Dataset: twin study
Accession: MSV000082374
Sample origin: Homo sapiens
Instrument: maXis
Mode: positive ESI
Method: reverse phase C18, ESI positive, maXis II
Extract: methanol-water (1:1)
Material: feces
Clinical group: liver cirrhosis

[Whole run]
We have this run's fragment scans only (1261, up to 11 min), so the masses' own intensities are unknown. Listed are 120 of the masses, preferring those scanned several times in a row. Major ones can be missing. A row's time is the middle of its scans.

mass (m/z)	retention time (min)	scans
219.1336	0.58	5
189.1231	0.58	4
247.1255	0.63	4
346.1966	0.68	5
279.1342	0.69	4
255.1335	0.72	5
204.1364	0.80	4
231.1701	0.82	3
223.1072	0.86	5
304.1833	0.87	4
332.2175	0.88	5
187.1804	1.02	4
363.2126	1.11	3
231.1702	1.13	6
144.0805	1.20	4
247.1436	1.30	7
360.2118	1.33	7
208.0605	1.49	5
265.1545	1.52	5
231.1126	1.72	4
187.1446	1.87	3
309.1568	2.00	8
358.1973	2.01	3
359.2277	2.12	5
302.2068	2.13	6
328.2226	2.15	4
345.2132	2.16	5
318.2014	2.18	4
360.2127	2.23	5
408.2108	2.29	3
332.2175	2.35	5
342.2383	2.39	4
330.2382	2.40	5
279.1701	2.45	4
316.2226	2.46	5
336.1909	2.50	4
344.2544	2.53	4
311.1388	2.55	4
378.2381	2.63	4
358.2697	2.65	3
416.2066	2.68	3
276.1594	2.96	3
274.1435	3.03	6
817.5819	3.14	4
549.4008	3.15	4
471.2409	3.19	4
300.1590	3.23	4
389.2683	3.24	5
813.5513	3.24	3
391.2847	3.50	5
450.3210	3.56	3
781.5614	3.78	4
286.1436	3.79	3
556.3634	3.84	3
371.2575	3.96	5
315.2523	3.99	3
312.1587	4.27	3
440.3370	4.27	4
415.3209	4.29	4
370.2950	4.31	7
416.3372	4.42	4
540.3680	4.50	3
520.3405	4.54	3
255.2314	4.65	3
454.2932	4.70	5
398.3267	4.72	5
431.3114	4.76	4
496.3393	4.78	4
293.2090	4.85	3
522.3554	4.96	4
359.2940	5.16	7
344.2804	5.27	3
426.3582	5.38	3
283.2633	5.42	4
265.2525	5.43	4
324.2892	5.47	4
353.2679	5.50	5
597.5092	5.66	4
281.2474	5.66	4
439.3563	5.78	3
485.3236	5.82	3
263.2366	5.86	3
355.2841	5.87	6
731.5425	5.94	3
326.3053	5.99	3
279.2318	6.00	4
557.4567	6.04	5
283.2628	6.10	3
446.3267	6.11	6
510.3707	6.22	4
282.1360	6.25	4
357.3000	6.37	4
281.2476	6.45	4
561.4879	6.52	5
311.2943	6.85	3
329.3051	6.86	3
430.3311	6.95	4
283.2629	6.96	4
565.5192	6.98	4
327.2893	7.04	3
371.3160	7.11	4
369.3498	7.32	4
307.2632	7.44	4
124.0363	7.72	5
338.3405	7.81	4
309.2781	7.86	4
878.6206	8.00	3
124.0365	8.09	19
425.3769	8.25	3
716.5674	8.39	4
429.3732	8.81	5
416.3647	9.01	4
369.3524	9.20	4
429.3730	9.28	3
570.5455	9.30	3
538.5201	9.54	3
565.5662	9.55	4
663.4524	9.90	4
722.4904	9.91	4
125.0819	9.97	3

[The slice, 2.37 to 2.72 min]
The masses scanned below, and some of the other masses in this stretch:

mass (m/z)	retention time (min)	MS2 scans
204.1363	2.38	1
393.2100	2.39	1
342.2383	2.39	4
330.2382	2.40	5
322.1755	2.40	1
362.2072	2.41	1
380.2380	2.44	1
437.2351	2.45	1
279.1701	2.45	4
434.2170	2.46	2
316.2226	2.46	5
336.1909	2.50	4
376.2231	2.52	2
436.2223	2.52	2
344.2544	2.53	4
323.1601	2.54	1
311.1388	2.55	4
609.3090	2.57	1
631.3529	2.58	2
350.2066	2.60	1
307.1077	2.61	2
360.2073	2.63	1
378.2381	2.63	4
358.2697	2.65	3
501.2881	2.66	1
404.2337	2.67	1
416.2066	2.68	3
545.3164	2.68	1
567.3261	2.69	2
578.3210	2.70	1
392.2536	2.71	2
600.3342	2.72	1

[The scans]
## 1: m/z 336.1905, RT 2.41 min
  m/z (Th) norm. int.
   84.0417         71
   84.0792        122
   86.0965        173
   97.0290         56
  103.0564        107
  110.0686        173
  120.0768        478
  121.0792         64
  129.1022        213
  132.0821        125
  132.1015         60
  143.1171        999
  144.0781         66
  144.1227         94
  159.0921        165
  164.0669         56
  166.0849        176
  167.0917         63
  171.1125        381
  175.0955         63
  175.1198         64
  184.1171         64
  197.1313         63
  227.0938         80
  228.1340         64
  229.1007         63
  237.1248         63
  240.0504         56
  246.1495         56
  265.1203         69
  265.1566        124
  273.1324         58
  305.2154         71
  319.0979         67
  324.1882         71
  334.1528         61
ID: Ion C17H26N3O4+, likely [M+H]+ of C17H25N3O4; structure open.
Possible structures for C17H25N3O4 [M+H]+ (probability): Gly-Leu-Phe, CC(C)CC(NC(=O)CN)C(=O)NC(Cc1ccccc1)C(=O)O 0.38; Leu-Gly-Phe, CC(C)CC(N)C(=O)NCC(=O)NC(Cc1ccccc1)C(=O)O 0.10; Val-Ala-Phe, CC(NC(=O)C(N)C(C)C)C(=O)NC(Cc1ccccc1)C(=O)O 0.07; Gly-Ile-Phe, CCC(C)C(NC(=O)CN)C(=O)NC(Cc1ccccc1)C(=O)O 0.05; none of these 0.40
Peak assignments: 265.1566: C17H19N3+•; 228.1340: C10H18N3O3+ (loss of C7H8O); 197.1313: C15H17+ (loss of C2H9N3O4); 175.0955: C8H15O4+ (loss of C9H11N3); 171.1125: C8H15N2O2+ (loss of C9H11NO2); 166.0849: C9H12NO2+ (loss of C8H14N2O2); 164.0669: C4H10N3O4+ (loss of C13H16); 159.0921: C10H11N2+ (loss of C7H15NO4); 143.1171: C7H15N2O+ (loss of C10H11NO3); 132.1015: C6H14NO2+; 129.1022: C6H13N2O+; 120.0768: C3H10N3O2+; 97.0290: C5H5O2+; 86.0965: C5H12N+

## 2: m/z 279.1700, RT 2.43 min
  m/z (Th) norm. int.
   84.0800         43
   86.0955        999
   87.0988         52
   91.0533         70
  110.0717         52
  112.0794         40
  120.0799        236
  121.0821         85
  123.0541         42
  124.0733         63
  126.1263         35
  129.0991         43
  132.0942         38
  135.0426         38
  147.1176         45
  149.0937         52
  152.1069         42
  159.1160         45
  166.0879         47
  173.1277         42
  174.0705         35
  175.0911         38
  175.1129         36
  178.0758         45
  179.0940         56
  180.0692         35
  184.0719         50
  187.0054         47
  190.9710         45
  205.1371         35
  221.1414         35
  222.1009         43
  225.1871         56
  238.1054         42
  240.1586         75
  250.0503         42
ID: Ion C15H23N2O3+, likely [M+H]+ of C15H22N2O3; structure open. Likely class: Carboxylic acids and derivatives.
Possible structures for C15H22N2O3 [M+H]+ (probability): H-Leu-Phe-OH, CC(C)CC(N)C(=O)NC(Cc1ccccc1)C(=O)O 0.16; H-Ile-Phe, CCC(C)C(N)C(=O)NC(Cc1ccccc1)C(=O)O 0.05; none of these 0.79
Peak assignments: 240.1586: C13H22NO3+ (loss of C2HN); 173.1277: C8H17N2O2+ (loss of C7H6O); 159.1160: C12H15+ (loss of C3H8N2O3); 152.1069: C9H14NO+ (loss of C6H9NO2); 123.0541: C6H7N2O+ (loss of C9H16O2); 120.0799: C8H10N+ (loss of C7H13NO3); 91.0533: C7H7+ (loss of C8H16N2O3); 86.0955: C5H12N+ (loss of C10H11NO3); 84.0800: C5H10N+ (loss of C10H13NO3)

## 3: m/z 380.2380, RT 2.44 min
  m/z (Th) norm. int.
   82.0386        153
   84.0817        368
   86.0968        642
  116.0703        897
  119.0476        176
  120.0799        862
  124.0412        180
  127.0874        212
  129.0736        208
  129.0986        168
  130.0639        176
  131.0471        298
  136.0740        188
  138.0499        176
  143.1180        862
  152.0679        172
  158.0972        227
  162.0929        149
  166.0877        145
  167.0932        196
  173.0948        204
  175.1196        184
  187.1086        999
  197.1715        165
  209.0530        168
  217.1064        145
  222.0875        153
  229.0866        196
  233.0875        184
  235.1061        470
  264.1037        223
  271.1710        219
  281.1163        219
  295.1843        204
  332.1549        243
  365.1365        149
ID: Low-mass fragments fit 143.1180 C7H15N2O+, 130.0639 C9H8N+, 120.0799 C8H10N+, 116.0703 C5H10NO2+, 86.0968 C5H12N+. Often a marker: 130.0639 (indole methylene), 120.0799 (phenylalanine immonium), 86.0968 (leucine or isoleucine immonium); isomers are possible.

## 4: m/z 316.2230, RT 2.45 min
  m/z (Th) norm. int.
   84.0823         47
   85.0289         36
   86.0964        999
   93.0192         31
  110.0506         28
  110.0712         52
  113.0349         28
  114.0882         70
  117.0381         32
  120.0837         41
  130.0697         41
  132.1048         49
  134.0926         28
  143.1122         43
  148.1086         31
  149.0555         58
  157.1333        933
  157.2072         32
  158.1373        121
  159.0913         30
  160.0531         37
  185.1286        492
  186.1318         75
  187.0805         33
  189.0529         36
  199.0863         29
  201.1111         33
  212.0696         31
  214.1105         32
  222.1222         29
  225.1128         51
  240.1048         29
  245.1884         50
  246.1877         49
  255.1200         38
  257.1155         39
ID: Ion C15H30N3O4+, likely [M+H]+ of C15H29N3O4; structure open.
Possible structures for C15H29N3O4 [M+H]+ (probability): Ala-Ile-Ile, CCC(C)C(NC(=O)C(NC(=O)C(C)N)C(C)CC)C(=O)O 0.08; Ala-Ile-Leu, CCC(C)C(NC(=O)C(C)N)C(=O)NC(CC(C)C)C(=O)O 0.06; Ala-Leu-Ile, CCC(C)C(NC(=O)C(CC(C)C)NC(=O)C(C)N)C(=O)O 0.05; Ala-Leu-Leu, CC(C)CC(NC(=O)C(CC(C)C)NC(=O)C(C)N)C(=O)O 0.03; none of these 0.78
Peak assignments: 185.1286: C9H17N2O2+ (loss of C6H13NO2); 157.1333: C8H17N2O+ (loss of C7H13NO3); 149.0555: C4H9N2O4+ (loss of C11H21N); 110.0712: C5H8N3+; 86.0964: C5H12N+

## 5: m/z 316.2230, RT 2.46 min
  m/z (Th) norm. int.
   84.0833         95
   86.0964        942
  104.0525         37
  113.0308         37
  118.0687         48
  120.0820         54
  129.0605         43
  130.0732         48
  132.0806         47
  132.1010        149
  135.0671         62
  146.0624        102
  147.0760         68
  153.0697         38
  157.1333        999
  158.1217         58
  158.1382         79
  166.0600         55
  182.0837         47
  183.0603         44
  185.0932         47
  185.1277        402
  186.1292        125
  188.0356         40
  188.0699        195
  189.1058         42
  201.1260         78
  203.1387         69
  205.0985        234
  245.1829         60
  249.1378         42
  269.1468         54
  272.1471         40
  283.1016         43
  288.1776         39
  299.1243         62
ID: Ion C15H30N3O4+, likely [M+H]+ of C15H29N3O4; structure open.
Peak assignments: 203.1387: C9H19N2O3+ (loss of C6H11NO); 201.1260: C14H17O+; 185.1277: C9H17N2O2+ (loss of C6H13NO2); 166.0600: C7H8N3O2+; 157.1333: C8H17N2O+ (loss of C7H13NO3); 147.0760: C5H11N2O3+ (loss of C10H19NO); 132.1010: C6H14NO2+ (loss of C9H16N2O2); 132.0806: C9H10N+; 86.0964: C5H12N+

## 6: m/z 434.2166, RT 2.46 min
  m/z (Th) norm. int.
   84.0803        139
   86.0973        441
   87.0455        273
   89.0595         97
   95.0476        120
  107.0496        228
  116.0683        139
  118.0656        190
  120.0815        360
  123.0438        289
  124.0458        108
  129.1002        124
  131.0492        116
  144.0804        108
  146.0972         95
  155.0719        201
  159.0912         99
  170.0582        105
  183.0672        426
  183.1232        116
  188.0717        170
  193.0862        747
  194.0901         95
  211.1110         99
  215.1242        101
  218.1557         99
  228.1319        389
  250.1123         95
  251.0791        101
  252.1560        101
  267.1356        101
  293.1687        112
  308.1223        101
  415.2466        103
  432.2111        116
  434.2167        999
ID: Low-mass fragments fit 159.0912 C10H11N2+, 144.0804 C10H10N+, 123.0438 C7H7O2+, 118.0656 C8H8N+, 107.0496 C7H7O+, 89.0595 C4H9O2+, 84.0803 C5H10N+. Often a marker: 84.0803 (lysine or pipecolate immonium); isomers are possible.

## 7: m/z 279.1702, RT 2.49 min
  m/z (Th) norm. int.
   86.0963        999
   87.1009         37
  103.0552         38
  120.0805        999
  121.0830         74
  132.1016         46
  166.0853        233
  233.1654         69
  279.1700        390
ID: Tentative: H-Leu-Phe-OH (C15H22N2O3, [M+H]+), c1ccccc1CC(NC(=O)C(N)CC(C)C)C(=O)O, or a close isomer.
Peak assignments: 279.1700: precursor; 166.0853: C9H12NO2+ (loss of C6H11NO); 120.0805: C8H10N+ (loss of C7H13NO3); 86.0963: C5H12N+ (loss of C10H11NO3)

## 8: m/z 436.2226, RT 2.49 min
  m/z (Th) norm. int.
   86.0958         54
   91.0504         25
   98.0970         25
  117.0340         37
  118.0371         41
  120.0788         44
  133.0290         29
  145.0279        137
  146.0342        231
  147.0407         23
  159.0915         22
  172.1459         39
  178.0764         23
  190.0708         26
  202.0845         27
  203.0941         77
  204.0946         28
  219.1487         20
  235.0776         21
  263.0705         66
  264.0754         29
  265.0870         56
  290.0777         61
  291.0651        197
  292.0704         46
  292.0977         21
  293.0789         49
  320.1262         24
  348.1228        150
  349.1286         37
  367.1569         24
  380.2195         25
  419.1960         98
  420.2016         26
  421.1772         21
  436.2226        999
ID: Best ion formula, uncertain: C25H30N3O4+.
Possible structures for C25H29N3O4 [M+H]+ (probability): Cadabicine, O=C1C=Cc2ccc(O)c(c2)Oc2ccc(cc2)C=CC(=O)NCCCNCCCCN1 0.09; NCCCCNCCCNC(=O)C(=C1OC(O)=C(c2ccccc2)C1=O)c1ccccc1 (in silico) 0.05; none of these 0.86
Peak assignments: 436.2226: precursor; 419.1960: C25H27N2O4+ (loss of NH3); 380.2195: C24H30NO3+ (loss of CN2O); 367.1569: C25H21NO2+•; 348.1228: C21H18NO4+ (loss of C4H12N2); 320.1262: C20H18NO3+ (loss of C5H12N2O); 293.0789: C18H13O4+ (loss of C7H17N3); 291.0651: C18H11O4+ (loss of C7H19N3); 263.0705: C17H11O3+ (loss of C8H19N3O); 219.1487: C13H19N2O+; 203.0941: C12H13NO2+•; 178.0764: C14H10+•; 159.0915: C10H11N2+; 146.0342: C7H4N3O+; 145.0279: C9H5O2+; 117.0340: C8H5O+; 98.0970: C6H12N+; 91.0504: C2H7N2O2+; 86.0958: C5H12N+

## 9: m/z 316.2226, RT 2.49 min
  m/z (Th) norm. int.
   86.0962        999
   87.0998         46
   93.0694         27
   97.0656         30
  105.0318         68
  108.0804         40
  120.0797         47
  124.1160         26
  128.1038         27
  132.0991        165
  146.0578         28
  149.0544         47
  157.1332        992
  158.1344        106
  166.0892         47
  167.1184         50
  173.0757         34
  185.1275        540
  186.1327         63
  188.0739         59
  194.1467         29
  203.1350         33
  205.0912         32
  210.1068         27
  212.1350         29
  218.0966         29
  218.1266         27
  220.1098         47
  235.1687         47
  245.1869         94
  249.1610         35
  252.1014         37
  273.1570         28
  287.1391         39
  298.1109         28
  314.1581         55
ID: Ion C15H30N3O4+, likely [M+H]+ of C15H29N3O4; structure open.
Possible structures for C15H29N3O4 [M+H]+ (probability): Ala-Ile-Ile, CCC(C)C(NC(=O)C(NC(=O)C(C)N)C(C)CC)C(=O)O 0.08; Ala-Ile-Leu, CCC(C)C(NC(=O)C(C)N)C(=O)NC(CC(C)C)C(=O)O 0.06; Ala-Leu-Ile, CCC(C)C(NC(=O)C(CC(C)C)NC(=O)C(C)N)C(=O)O 0.05; Ala-Leu-Leu, CC(C)CC(NC(=O)C(CC(C)C)NC(=O)C(C)N)C(=O)O 0.03; none of these 0.78
Peak assignments: 185.1275: C9H17N2O2+ (loss of C6H13NO2); 157.1332: C8H17N2O+ (loss of C7H13NO3); 149.0544: C4H9N2O4+ (loss of C11H21N); 120.0797: C8H10N+; 86.0962: C5H12N+

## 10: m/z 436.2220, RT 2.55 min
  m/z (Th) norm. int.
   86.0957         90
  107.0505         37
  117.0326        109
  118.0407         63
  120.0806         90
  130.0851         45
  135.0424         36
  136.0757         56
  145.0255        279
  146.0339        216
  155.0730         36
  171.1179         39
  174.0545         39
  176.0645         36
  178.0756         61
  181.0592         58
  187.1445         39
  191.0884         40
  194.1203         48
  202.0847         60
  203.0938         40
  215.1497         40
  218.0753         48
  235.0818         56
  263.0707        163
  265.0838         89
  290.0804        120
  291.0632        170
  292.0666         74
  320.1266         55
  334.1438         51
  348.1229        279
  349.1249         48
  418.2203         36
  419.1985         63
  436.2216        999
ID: Best ion formula, uncertain: C25H30N3O4+.
Peak assignments: 436.2216: precursor; 348.1229: C21H18NO4+ (loss of C4H12N2); 334.1438: C21H20NO3+ (loss of C4H10N2O); 320.1266: C20H18NO3+ (loss of C5H12N2O); 291.0632: C18H11O4+ (loss of C7H19N3); 290.0804: C18H12NO3+ (loss of C7H18N2O); 263.0707: C17H11O3+ (loss of C8H19N3O); 203.0938: C12H13NO2+•; 202.0847: C12H12NO2+; 187.1445: C9H19N2O2+; 181.0592: C8H9N2O3+; 174.0545: C10H8NO2+; 155.0730: C11H9N+•; 146.0339: C7H4N3O+; 136.0757: C8H10NO+; 135.0424: C6H5N3O+•; 130.0851: C6H12NO2+; 120.0806: C8H10N+; 118.0407: C8H6O+•; 117.0326: C8H5O+; 86.0957: C5H12N+

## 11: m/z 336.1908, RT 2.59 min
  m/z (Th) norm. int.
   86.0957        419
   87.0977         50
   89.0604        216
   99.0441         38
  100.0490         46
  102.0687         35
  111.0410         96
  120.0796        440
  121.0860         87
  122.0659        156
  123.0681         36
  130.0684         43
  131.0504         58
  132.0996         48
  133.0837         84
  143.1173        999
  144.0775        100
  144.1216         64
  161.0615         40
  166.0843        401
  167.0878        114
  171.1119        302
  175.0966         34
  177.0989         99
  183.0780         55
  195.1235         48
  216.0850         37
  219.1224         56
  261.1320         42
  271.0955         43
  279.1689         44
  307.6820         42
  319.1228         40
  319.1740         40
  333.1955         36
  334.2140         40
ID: Ion C17H26N3O4+, likely [M+H]+ of C17H25N3O4; structure open.
Possible structures for C17H25N3O4 [M+H]+ (probability): Gly-Leu-Phe, CC(C)CC(NC(=O)CN)C(=O)NC(Cc1ccccc1)C(=O)O 0.30; Gly-Ile-Phe, CCC(C)C(NC(=O)CN)C(=O)NC(Cc1ccccc1)C(=O)O 0.07; none of these 0.63
Peak assignments: 279.1689: C15H23N2O3+ (loss of C2H3NO); 171.1119: C8H15N2O2+ (loss of C9H11NO2); 143.1173: C7H15N2O+ (loss of C10H11NO3); 121.0860: C5H13O3+; 120.0796: C8H10N+; 86.0957: C5H12N+

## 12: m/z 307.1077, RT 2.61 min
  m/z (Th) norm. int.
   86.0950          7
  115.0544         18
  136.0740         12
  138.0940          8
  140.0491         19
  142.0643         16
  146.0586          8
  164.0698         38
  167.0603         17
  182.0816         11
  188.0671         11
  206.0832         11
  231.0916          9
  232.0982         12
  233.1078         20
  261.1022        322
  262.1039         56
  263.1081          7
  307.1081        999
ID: Ion C18H15N2O3+, likely [M+H]+ of C18H14N2O3; structure open.
Possible structures for C18H14N2O3 [M+H]+ (probability): O=c1c2c(cc3n1Cc1cc4ccccc4nc1-3)CC(O)OC2 0.06; CC(C(=O)O)c1c2ccccc2n2c1[nH]c(=O)c1ccccc12 (in silico) 0.04; none of these 0.90
Peak assignments: 307.1081: precursor; 261.1022: C17H13N2O+ (loss of CH2O2); 233.1078: C16H13N2+ (loss of C2H2O3); 167.0603: C11H7N2+ (loss of C7H8O3); 164.0698: C9H10NO2+ (loss of C9H5NO); 142.0643: C10H8N+ (loss of C8H7NO3); 140.0491: C10H6N+ (loss of C8H9NO3); 115.0544: C9H7+ (loss of C9H8N2O3)

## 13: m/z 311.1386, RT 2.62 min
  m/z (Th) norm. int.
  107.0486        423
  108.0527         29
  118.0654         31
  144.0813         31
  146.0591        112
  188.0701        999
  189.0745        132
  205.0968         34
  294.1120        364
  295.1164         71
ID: [M+H]+ of C18H18N2O3; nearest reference O=C(O)C(Cc1c[nH]c2ccccc12)NCc1ccccc1O, or a close isomer.
Peak assignments: 294.1120: C18H16NO3+ (loss of NH3); 205.0968: C11H13N2O2+ (loss of C7H6O); 188.0701: C11H10NO2+ (loss of C7H9NO); 146.0591: C9H8NO+ (loss of C9H11NO2); 144.0813: C10H10N+ (loss of C8H9NO3); 118.0654: C8H8N+ (loss of C10H11NO3); 107.0486: C7H7O+

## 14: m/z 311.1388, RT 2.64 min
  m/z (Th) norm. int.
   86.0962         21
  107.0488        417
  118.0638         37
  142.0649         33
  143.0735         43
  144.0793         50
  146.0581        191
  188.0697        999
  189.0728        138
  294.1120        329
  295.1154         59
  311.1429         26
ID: Level 3: C18H18N2O3 | [M+H]+ | O=C(O)C(Cc1c[nH]c2ccccc12)NCc1ccccc1O or isomer.
Peak assignments: 294.1120: C18H16NO3+ (loss of NH3); 188.0697: C11H10NO2+ (loss of C7H9NO); 118.0638: C8H8N+ (loss of C10H11NO3); 107.0488: C7H7O+

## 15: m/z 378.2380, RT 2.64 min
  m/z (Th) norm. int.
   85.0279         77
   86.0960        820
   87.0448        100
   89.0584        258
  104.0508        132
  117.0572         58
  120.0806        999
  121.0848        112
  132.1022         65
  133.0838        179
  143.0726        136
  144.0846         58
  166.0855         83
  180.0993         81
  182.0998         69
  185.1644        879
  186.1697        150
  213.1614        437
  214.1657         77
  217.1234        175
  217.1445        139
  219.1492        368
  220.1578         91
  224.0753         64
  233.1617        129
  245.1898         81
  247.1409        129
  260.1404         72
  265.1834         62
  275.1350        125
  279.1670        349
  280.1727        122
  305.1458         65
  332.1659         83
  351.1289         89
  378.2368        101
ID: Ion C20H32N3O4+, likely [M+H]+ of C20H31N3O4; structure open.
Peak assignments: 378.2368: precursor; 245.1898: C17H25O+ (loss of C3H7N3O3); 219.1492: C13H19N2O+ (loss of C7H13NO3); 217.1445: C14H19NO+•; 185.1644: C10H21N2O+ (loss of C10H11NO3); 166.0855: C9H12NO2+; 143.0726: C10H9N+•; 132.1022: C6H14NO2+; 120.0806: C8H10N+; 86.0960: C5H12N+; 85.0279: C4H5O2+

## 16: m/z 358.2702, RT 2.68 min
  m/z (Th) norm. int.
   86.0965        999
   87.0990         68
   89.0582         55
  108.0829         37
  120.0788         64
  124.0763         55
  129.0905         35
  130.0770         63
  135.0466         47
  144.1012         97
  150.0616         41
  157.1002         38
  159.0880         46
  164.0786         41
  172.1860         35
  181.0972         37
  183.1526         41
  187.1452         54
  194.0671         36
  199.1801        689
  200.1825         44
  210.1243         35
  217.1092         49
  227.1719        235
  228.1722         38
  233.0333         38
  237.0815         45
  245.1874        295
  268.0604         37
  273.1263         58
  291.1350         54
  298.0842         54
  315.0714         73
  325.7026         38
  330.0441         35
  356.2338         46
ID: Ion C18H36N3O4+, likely [M+H]+ of C18H35N3O4; structure open.
Possible structures for C18H35N3O4 [M+H]+ (probability): Leu-leu-leu, CC(C)CC(N)C(=O)NC(CC(C)C)C(=O)NC(CC(C)C)C(=O)O 0.15; Ile-Ile-Ile, CCC(C)C(N)C(=O)NC(C(=O)NC(C(=O)O)C(C)CC)C(C)CC 0.04; none of these 0.81
Peak assignments: 245.1874: C15H23N3+•; 199.1801: C11H23N2O+ (loss of C7H13NO3); 144.1012: C7H14NO2+; 124.0763: C7H10NO+; 86.0965: C5H12N+

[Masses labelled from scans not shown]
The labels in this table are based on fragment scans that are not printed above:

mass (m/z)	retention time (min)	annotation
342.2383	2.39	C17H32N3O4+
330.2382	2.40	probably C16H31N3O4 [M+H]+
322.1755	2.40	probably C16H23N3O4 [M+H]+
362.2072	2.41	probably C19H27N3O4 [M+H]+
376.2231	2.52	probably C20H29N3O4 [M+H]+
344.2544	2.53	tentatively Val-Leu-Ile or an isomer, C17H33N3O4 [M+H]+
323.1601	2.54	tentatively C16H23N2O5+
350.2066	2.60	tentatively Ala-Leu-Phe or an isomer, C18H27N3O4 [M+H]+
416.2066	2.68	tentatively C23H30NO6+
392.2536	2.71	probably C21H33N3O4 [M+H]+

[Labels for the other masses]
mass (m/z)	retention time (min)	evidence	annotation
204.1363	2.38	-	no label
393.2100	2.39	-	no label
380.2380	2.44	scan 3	no label
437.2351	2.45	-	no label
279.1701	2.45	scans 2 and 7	tentatively H-Leu-Phe-OH or an isomer, C15H22N2O3 [M+H]+
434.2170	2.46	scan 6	no label
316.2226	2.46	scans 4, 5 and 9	probably C15H29N3O4 [M+H]+
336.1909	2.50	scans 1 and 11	probably C17H25N3O4 [M+H]+
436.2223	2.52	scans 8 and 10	tentatively C25H30N3O4+
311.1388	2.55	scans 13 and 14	tentatively O=C(O)C(Cc1c[nH]c2ccccc12)NCc1ccccc1O or an isomer, C18H18N2O3 [M+H]+
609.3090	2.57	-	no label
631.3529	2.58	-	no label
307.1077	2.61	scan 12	probably C18H14N2O3 [M+H]+
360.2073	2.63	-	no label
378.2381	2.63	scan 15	probably C20H31N3O4 [M+H]+
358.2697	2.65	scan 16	probably C18H35N3O4 [M+H]+
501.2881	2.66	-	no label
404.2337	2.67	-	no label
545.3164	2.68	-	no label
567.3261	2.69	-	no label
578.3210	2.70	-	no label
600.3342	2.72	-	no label